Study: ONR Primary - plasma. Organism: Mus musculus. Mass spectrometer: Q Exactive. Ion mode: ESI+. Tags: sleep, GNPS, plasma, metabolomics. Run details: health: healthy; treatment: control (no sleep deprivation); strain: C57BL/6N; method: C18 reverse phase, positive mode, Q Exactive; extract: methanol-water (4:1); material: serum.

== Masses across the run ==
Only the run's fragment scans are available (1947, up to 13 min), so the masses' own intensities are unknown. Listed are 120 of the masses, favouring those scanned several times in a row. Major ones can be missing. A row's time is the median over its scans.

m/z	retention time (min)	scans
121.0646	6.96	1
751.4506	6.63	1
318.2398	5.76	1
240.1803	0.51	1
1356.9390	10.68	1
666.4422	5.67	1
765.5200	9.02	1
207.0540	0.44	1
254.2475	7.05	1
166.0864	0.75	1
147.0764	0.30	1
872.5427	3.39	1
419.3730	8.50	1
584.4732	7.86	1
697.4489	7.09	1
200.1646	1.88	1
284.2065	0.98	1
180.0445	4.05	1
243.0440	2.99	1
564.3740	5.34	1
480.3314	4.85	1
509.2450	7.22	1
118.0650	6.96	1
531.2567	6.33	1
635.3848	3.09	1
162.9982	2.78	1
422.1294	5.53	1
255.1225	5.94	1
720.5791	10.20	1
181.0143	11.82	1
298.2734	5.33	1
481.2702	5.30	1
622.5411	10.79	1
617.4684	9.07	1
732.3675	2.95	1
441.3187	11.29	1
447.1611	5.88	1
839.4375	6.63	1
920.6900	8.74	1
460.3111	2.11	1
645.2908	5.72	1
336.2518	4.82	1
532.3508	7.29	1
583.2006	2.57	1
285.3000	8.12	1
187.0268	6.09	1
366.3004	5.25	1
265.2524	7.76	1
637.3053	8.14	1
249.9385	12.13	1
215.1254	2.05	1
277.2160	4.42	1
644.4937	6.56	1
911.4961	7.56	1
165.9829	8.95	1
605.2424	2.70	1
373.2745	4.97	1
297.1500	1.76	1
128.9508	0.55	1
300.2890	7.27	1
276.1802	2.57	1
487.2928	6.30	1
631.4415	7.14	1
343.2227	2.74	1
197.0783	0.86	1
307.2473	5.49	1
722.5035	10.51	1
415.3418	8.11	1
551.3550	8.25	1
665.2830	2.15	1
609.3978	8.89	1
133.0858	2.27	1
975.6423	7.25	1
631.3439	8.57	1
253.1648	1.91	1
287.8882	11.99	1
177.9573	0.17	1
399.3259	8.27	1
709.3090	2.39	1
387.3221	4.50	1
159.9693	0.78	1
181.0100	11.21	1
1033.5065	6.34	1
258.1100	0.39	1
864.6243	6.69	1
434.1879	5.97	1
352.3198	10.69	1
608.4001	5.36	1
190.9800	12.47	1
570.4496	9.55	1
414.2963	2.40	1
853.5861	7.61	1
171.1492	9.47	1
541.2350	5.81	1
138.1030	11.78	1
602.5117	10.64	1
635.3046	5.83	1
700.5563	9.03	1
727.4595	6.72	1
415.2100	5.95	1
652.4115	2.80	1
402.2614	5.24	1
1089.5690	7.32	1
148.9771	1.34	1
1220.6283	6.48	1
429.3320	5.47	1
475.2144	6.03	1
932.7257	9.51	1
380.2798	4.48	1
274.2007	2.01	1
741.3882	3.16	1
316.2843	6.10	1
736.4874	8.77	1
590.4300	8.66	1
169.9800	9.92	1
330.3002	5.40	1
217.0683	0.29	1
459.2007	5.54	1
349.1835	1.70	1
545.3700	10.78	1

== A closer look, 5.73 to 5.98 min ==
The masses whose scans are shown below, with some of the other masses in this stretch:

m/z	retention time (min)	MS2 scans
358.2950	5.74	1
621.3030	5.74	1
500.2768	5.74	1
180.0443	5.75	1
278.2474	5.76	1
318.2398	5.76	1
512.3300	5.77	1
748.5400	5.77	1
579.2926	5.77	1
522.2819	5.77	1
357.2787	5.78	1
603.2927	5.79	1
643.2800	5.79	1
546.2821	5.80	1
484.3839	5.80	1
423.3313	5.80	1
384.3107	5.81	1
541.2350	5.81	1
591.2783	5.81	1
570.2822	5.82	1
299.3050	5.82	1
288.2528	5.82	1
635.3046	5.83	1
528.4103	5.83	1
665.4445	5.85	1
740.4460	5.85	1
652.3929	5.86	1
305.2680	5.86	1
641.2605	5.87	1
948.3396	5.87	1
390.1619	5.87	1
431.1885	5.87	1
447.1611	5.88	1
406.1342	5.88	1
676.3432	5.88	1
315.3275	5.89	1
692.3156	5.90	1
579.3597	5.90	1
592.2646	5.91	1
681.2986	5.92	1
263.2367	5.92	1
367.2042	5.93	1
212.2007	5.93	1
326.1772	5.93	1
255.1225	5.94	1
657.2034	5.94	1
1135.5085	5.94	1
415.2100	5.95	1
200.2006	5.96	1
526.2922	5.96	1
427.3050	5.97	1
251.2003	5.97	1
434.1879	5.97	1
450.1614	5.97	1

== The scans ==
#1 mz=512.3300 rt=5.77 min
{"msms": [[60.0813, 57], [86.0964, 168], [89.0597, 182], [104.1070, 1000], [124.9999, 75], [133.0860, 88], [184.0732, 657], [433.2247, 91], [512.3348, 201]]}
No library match. No formula scored well. Fragments with one fitting formula: 104.1070 C5H14NO+, 89.0597 C4H9O2+, 86.0964 C5H12N+, 60.0813 C3H10N+. Commonly read as 104.1070 (choline), 89.0597 (polyethylene glycol unit), though other structures fit.

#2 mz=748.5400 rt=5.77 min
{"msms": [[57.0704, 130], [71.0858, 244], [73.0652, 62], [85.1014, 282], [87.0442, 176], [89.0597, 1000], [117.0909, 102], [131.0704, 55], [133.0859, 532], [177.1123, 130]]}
Tentatively CCCCCCCCCCOCCOCCOCCOCCOCCOCCOCCOCCOCCOCCOCCOCCOCCO or a related isomer (C36H74O14, [M+NH4]+).
Chance of each structure for C36H74O14 [M+NH4]+:
- CCCCCCCCCCOCCOCCOCCOCCOCCOCCOCCOCCOCCOCCOCCOCCOCCO, p=36%
- something else, p=64%
Assigned peaks:
- 177.1123: C8H17O4+
- 131.0704: C6H11O3+
- 117.0909: C6H13O2+
- 89.0597: C4H9O2+
- 87.0442: C4H7O2+
- 85.1014: C6H13+
- 73.0652: C4H9O+
- 71.0858: C5H11+
- 57.0704: C4H9+

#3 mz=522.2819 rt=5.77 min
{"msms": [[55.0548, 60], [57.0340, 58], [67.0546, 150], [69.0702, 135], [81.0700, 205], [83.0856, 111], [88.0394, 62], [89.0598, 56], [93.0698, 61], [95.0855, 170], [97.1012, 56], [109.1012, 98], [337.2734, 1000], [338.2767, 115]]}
Composition C24H45NO9P+; not identified further. Likely class: Glycerophospholipids.
Assigned peaks:
- 337.2734: C21H37O3+
- 109.1012: C8H13+
- 97.1012: C7H13+
- 95.0855: C7H11+
- 93.0698: C7H9+
- 89.0598: C4H9O2+
- 88.0394: C3H6NO2+
- 83.0856: C6H11+
- 81.0700: C6H9+
- 69.0702: C5H9+
- 67.0546: C5H7+
- 57.0340: C3H5O+
- 55.0548: C4H7+

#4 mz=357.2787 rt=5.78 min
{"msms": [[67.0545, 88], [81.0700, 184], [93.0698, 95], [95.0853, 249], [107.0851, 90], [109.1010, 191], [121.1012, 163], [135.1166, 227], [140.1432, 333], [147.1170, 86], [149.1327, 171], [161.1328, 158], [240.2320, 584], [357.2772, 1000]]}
Ion formula probably C24H37O2+. Likely class: Steroids and steroid derivatives.
Assigned peaks:
- 357.2772: C24H37O2+ (precursor)
- 161.1328: C12H17+
- 149.1327: C11H17+
- 147.1170: C11H15+
- 135.1166: C10H15+
- 121.1012: C9H13+
- 109.1010: C8H13+
- 107.0851: C8H11+
- 95.0853: C7H11+
- 93.0698: C7H9+
- 81.0700: C6H9+
- 67.0545: C5H7+

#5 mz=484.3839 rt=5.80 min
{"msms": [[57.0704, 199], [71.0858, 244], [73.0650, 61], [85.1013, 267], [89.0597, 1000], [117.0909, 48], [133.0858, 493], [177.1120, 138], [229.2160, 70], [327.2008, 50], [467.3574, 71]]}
Tentatively CCCCCCCCCCOCCOCCOCCOCCOCCOCCOCCO or a related isomer (C24H50O8, [M+NH4]+). Likely class: Organooxygen compounds.
Assigned peaks:
- 467.3574: C24H51O8+
- 327.2008: C14H31O8+
- 229.2160: C14H29O2+
- 177.1120: C8H17O4+
- 117.0909: C6H13O2+
- 89.0597: C4H9O2+
- 85.1013: C6H13+
- 73.0650: C4H9O+
- 71.0858: C5H11+
- 57.0704: C4H9+

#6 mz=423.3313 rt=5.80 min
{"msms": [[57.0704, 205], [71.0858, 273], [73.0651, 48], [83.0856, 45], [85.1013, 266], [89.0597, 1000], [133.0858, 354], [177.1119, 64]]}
Tentatively CCCCCCCCCCOCCOCCOCCOCCOCCOCCO or a related isomer (C22H46O7, [M+H]+). Likely class: Organooxygen compounds.
Chance of each structure for C22H46O7 [M+H]+:
- CCCCCCCCCCOCCOCCOCCOCCOCCOCCO, p=36%
- something else, p=64%
Assigned peaks:
- 177.1119: C8H17O4+
- 89.0597: C4H9O2+
- 85.1013: C6H13+
- 83.0856: C6H11+
- 73.0651: C4H9O+
- 71.0858: C5H11+
- 57.0704: C4H9+

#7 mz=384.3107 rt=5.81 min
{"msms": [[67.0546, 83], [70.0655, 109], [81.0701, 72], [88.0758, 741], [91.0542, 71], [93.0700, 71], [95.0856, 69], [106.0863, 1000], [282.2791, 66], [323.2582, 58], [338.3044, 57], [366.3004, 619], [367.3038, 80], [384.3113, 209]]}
Composition C22H42NO4+; not identified further. Likely class: Fatty Acyls.
Assigned peaks:
- 384.3113: C22H42NO4+ (precursor)
- 366.3004: C22H40NO3+
- 338.3044: C21H40NO2+
- 323.2582: C20H35O3+
- 282.2791: C18H36NO+
- 106.0863: C4H12NO2+
- 95.0856: C7H11+
- 93.0700: C7H9+
- 91.0542: C7H7+
- 88.0758: C4H10NO+
- 81.0701: C6H9+
- 70.0655: C4H8N+
- 67.0546: C5H7+

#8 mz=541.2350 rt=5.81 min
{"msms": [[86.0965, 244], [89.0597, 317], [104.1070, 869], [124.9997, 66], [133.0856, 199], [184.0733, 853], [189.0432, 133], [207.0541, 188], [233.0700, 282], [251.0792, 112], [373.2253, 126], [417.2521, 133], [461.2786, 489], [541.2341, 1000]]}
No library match. No formula scored well. Precursor loses SO3 to 461.2786. Fragments with one fitting formula: 104.1070 C5H14NO+, 89.0597 C4H9O2+, 86.0965 C5H12N+. Commonly read as 104.1070 (choline), 89.0597 (polyethylene glycol unit), though other structures fit.

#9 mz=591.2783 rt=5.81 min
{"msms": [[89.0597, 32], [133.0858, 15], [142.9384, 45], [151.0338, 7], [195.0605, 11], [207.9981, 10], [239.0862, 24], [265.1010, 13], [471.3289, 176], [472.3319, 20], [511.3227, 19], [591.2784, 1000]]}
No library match. No formula scored well. Precursor loses SO3 to 511.3227. Fragments with one fitting formula: 89.0597 C4H9O2+. Commonly read as 89.0597 (polyethylene glycol unit), though other structures fit.

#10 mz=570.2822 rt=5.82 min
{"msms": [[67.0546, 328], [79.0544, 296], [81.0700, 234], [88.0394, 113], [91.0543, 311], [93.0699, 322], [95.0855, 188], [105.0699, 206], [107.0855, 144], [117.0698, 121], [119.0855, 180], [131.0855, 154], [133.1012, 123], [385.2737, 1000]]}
[M+H]+ of C28H44NO9P. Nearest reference: LPS 22:6; the fit is partial.
Assigned peaks:
- 385.2737: C25H37O3+
- 131.0855: C10H11+
- 119.0855: C9H11+
- 117.0698: C9H9+
- 107.0855: C8H11+
- 105.0699: C8H9+
- 95.0855: C7H11+
- 93.0699: C7H9+
- 91.0543: C7H7+

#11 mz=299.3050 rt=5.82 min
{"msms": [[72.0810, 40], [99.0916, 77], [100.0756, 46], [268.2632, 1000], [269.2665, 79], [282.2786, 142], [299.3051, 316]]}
C18H39N2O+; most likely C18H38N2O as [M+H]+. No structure assigned.
Assigned peaks:
- 299.3051: C18H39N2O+ (precursor)
- 282.2786: C18H36NO+
- 268.2632: C17H34NO+
- 100.0756: C5H10NO+
- 99.0916: C5H11N2+
- 72.0810: C4H10N+

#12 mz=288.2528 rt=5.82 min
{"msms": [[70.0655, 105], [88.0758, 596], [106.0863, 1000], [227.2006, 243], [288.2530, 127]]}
[M+H]+ of Lauryl diethanolamide (C16H33NO3); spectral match. CCCCCCCCCCCC(=O)N(CCO)CCO Chain, branch and double-bond positions are not determined.
Assigned peaks:
- 288.2530: C16H34NO3+ (precursor)
- 227.2006: C14H27O2+
- 106.0863: C4H12NO2+
- 88.0758: C4H10NO+
- 70.0655: C4H8N+

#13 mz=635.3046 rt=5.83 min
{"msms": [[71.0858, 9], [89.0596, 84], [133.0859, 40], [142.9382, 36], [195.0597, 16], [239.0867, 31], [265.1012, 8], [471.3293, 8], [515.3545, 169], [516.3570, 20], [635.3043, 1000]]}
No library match. No formula scored well. Fragments with one fitting formula: 89.0596 C4H9O2+, 71.0858 C5H11+. Commonly read as 89.0596 (polyethylene glycol unit), though other structures fit.

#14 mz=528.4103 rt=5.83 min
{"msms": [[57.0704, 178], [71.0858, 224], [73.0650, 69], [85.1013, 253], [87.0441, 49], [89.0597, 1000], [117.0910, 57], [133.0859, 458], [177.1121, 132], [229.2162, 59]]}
Tentatively CCCCCCCCCCOCCOCCOCCOCCOCCOCCOCCOCCO or a related isomer (C26H54O9, [M+NH4]+). Likely class: Organooxygen compounds.
Chance of each structure for C26H54O9 [M+NH4]+:
- CCCCCCCCCCOCCOCCOCCOCCOCCOCCOCCOCCO, p=41%
- something else, p=59%
Assigned peaks:
- 229.2162: C14H29O2+
- 177.1121: C8H17O4+
- 117.0910: C6H13O2+
- 89.0597: C4H9O2+
- 87.0441: C4H7O2+
- 85.1013: C6H13+
- 73.0650: C4H9O+
- 71.0858: C5H11+
- 57.0704: C4H9+

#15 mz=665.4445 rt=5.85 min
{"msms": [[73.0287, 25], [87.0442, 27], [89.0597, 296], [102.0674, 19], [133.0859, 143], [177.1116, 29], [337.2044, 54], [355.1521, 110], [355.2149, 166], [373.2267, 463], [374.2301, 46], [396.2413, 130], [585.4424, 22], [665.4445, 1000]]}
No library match. No formula scored well. Fragments with one fitting formula: 89.0597 C4H9O2+, 87.0442 C4H7O2+, 73.0287 C3H5O2+. Commonly read as 89.0597 (polyethylene glycol unit), though other structures fit.

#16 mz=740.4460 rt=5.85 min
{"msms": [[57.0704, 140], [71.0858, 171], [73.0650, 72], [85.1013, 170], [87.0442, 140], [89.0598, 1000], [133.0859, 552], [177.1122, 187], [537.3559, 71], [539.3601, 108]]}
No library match. No formula scored well. Fragments with one fitting formula: 89.0598 C4H9O2+, 87.0442 C4H7O2+, 85.1013 C6H13+, 73.0650 C4H9O+, 71.0858 C5H11+, 57.0704 C4H9+. Commonly read as 89.0598 (polyethylene glycol unit), though other structures fit.

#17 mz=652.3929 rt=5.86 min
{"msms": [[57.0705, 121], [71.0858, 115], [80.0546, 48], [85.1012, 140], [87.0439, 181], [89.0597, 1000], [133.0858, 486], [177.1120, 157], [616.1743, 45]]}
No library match. No formula scored well. Fragments with one fitting formula: 89.0597 C4H9O2+, 87.0439 C4H7O2+, 85.1012 C6H13+, 71.0858 C5H11+, 57.0705 C4H9+. Commonly read as 89.0597 (polyethylene glycol unit), though other structures fit.

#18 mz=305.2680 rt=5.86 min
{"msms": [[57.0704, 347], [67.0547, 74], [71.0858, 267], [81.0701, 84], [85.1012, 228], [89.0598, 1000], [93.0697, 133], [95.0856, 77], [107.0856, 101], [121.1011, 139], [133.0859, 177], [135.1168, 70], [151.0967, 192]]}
Tentatively 2-[2-(2-undecoxyethoxy)ethoxy]ethanol, CCCCCCCCCCCOCCOCCOCCO or a related isomer (C17H36O4, [M+H]+).
Chance of each structure for C17H36O4 [M+H]+:
- 2-[2-(2-undecoxyethoxy)ethoxy]ethanol, CCCCCCCCCCCOCCOCCOCCO, p=40%
- 2-[2-[2-(2-methyldecoxy)ethoxy]ethoxy]ethanol, CCCCCCCCC(C)COCCOCCOCCO, p=4%
- something else, p=56%
Assigned peaks:
- 151.0967: C6H15O4+
- 135.1168: C10H15+
- 121.1011: C9H13+
- 107.0856: C8H11+
- 95.0856: C7H11+
- 93.0697: C7H9+
- 85.1012: C6H13+
- 81.0701: C6H9+
- 71.0858: C5H11+
- 67.0547: C5H7+
- 57.0704: C4H9+

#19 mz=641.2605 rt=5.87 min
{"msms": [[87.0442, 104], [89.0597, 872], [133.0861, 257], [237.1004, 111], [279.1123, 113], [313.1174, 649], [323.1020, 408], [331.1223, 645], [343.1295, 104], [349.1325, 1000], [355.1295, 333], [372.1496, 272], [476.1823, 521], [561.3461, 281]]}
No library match. No formula scored well. Fragments with one fitting formula: 89.0597 C4H9O2+, 87.0442 C4H7O2+. Commonly read as 89.0597 (polyethylene glycol unit), though other structures fit.

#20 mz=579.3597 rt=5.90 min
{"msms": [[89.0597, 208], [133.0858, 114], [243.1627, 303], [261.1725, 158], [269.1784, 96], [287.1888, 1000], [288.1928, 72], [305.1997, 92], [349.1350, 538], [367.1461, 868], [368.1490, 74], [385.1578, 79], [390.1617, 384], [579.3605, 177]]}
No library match. No formula scored well. Fragments with one fitting formula: 89.0597 C4H9O2+. Commonly read as 89.0597 (polyethylene glycol unit), though other structures fit.

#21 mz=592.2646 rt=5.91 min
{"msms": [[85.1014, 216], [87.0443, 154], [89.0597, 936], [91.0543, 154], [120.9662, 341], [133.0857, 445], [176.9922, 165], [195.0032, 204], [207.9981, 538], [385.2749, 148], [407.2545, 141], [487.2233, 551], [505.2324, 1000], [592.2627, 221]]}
A weak lead: LPS 22:6, C28H44NO9P, [M+Na]+.
Assigned peaks:
- 592.2627: C28H44NNaO9P+ (precursor)
- 505.2324: C25H39NaO7P+
- 385.2749: C25H37O3+
- 207.9981: C3H8NNaO6P+
- 195.0032: C3H9NaO6P+
- 176.9922: C3H7NaO5P+
- 91.0543: C7H7+
- 89.0597: C4H9O2+
- 87.0443: C4H7O2+
- 85.1014: C6H13+

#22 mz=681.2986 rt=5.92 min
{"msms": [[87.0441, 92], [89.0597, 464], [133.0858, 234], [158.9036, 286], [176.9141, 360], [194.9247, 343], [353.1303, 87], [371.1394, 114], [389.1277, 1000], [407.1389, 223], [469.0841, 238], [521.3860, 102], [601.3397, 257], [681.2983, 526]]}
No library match. No formula scored well. Fragments with one fitting formula: 89.0597 C4H9O2+, 87.0441 C4H7O2+. Commonly read as 89.0597 (polyethylene glycol unit), though other structures fit.

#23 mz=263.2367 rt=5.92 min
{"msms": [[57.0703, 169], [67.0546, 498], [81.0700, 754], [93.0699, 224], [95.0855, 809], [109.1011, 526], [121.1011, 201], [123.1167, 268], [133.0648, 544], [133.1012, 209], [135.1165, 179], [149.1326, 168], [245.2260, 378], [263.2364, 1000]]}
Composition C18H31O+; not identified further. Likely class: Fatty Acyls.
Assigned peaks:
- 263.2364: C18H31O+ (precursor)
- 245.2260: C18H29+
- 149.1326: C11H17+
- 135.1165: C10H15+
- 123.1167: C9H15+
- 121.1011: C9H13+
- 109.1011: C8H13+
- 95.0855: C7H11+
- 93.0699: C7H9+
- 81.0700: C6H9+
- 67.0546: C5H7+
- 57.0703: C4H9+

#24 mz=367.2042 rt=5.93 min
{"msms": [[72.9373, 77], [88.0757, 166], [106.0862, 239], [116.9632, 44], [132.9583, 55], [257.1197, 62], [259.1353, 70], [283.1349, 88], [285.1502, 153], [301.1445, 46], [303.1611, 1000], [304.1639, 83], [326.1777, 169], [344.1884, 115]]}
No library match. No formula scored well. Fragments with one fitting formula: 106.0862 C4H12NO2+, 88.0757 C4H10NO+.

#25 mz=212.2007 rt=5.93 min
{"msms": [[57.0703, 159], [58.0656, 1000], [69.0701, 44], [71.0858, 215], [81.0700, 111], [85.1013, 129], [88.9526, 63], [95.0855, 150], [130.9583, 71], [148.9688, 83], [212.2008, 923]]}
C13H26NO+; most likely C13H25NO as [M+H]+. No structure assigned.
Chance of each structure:
- N-cyclopropyldecanamide, CCCCCCCCCC(=O)NC1CC1 as [M+H]+, p=28%
- N-(2-hydroxypropyl)decanamide, CCCCCCCCCC(=O)NCC(C)O as [M+H-H2O]+, p=4%
- something else, p=68%
Assigned peaks:
- 212.2008: C13H26NO+ (precursor)
- 95.0855: C7H11+
- 85.1013: C6H13+
- 81.0700: C6H9+
- 71.0858: C5H11+
- 69.0701: C5H9+
- 58.0656: C3H8N+
- 57.0703: C4H9+

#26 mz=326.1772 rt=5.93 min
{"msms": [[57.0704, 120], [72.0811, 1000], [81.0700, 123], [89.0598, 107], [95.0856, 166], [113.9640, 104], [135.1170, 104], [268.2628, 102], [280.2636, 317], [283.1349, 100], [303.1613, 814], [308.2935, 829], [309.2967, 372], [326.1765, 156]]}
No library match. No formula scored well. Fragments with one fitting formula: 135.1170 C10H15+, 95.0856 C7H11+, 89.0598 C4H9O2+, 81.0700 C6H9+, 72.0811 C4H10N+, 57.0704 C4H9+.

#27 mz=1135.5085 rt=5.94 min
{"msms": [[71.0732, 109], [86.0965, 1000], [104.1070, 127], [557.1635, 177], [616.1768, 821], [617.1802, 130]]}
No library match. No formula scored well. Fragments with one fitting formula: 104.1070 C5H14NO+, 86.0965 C5H12N+.

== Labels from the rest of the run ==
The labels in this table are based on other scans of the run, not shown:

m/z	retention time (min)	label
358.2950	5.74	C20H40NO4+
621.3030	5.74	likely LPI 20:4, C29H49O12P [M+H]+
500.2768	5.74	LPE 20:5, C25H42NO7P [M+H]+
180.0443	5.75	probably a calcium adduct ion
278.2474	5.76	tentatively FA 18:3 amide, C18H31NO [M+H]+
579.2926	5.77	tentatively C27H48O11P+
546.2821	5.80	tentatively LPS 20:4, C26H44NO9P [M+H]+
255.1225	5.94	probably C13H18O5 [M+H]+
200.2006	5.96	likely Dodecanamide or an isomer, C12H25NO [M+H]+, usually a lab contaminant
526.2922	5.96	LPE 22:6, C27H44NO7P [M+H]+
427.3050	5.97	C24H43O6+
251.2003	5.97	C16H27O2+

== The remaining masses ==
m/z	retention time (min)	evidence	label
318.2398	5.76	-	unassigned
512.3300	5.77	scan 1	unassigned
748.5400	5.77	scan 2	tentatively CCCCCCCCCCOCCOCCOCCOCCOCCOCCOCCOCCOCCOCCOCCOCCOCCO or an isomer, C36H74O14 [M+NH4]+, usually a lab contaminant
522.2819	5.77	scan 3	C24H45NO9P+
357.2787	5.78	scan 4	tentatively C24H37O2+
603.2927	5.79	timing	probably [M+H-H2O]+ of the molecule that gives 621.3030 (likely LPI 20:4)
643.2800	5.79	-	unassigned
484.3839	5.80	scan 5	tentatively CCCCCCCCCCOCCOCCOCCOCCOCCOCCOCCO or an isomer, C24H50O8 [M+NH4]+, usually a lab contaminant
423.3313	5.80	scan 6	tentatively CCCCCCCCCCOCCOCCOCCOCCOCCOCCO or an isomer, C22H46O7 [M+H]+, usually a lab contaminant
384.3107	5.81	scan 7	C22H42NO4+
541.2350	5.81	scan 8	unassigned
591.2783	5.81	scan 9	unassigned
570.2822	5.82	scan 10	tentatively LPS 22:6 or an isomer, C28H44NO9P [M+H]+
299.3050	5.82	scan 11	probably C18H38N2O [M+H]+
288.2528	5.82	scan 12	putatively Lauryl diethanolamide or an isomer, C16H33NO3 [M+H]+, usually a lab contaminant
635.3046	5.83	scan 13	unassigned
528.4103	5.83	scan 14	tentatively CCCCCCCCCCOCCOCCOCCOCCOCCOCCOCCOCCO or an isomer, C26H54O9 [M+NH4]+, usually a lab contaminant
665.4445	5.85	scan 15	unassigned
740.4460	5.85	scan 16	unassigned
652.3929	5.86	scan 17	unassigned
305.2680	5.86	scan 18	tentatively 2-[2-(2-undecoxyethoxy)ethoxy]ethanol or an isomer, C17H36O4 [M+H]+, usually a lab contaminant
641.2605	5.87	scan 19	unassigned
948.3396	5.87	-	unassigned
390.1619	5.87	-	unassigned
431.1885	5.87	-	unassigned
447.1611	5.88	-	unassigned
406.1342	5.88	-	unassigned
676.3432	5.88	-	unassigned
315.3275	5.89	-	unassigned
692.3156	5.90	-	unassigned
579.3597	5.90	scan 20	unassigned
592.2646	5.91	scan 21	tentatively LPS 22:6, C28H44NO9P [M+Na]+
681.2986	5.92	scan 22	unassigned
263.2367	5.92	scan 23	C18H31O+
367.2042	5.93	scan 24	unassigned
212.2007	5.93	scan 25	probably C13H25NO [M+H]+
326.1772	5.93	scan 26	unassigned
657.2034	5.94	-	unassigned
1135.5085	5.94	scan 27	unassigned
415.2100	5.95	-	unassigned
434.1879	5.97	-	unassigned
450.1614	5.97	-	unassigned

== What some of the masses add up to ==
- At 5.74 min, 2 masses probably come from one molecule, likely LPI 20:4 (C29H49O12P): 621.3030 [M+H]+ and 603.2927 [M+H-H2O]+.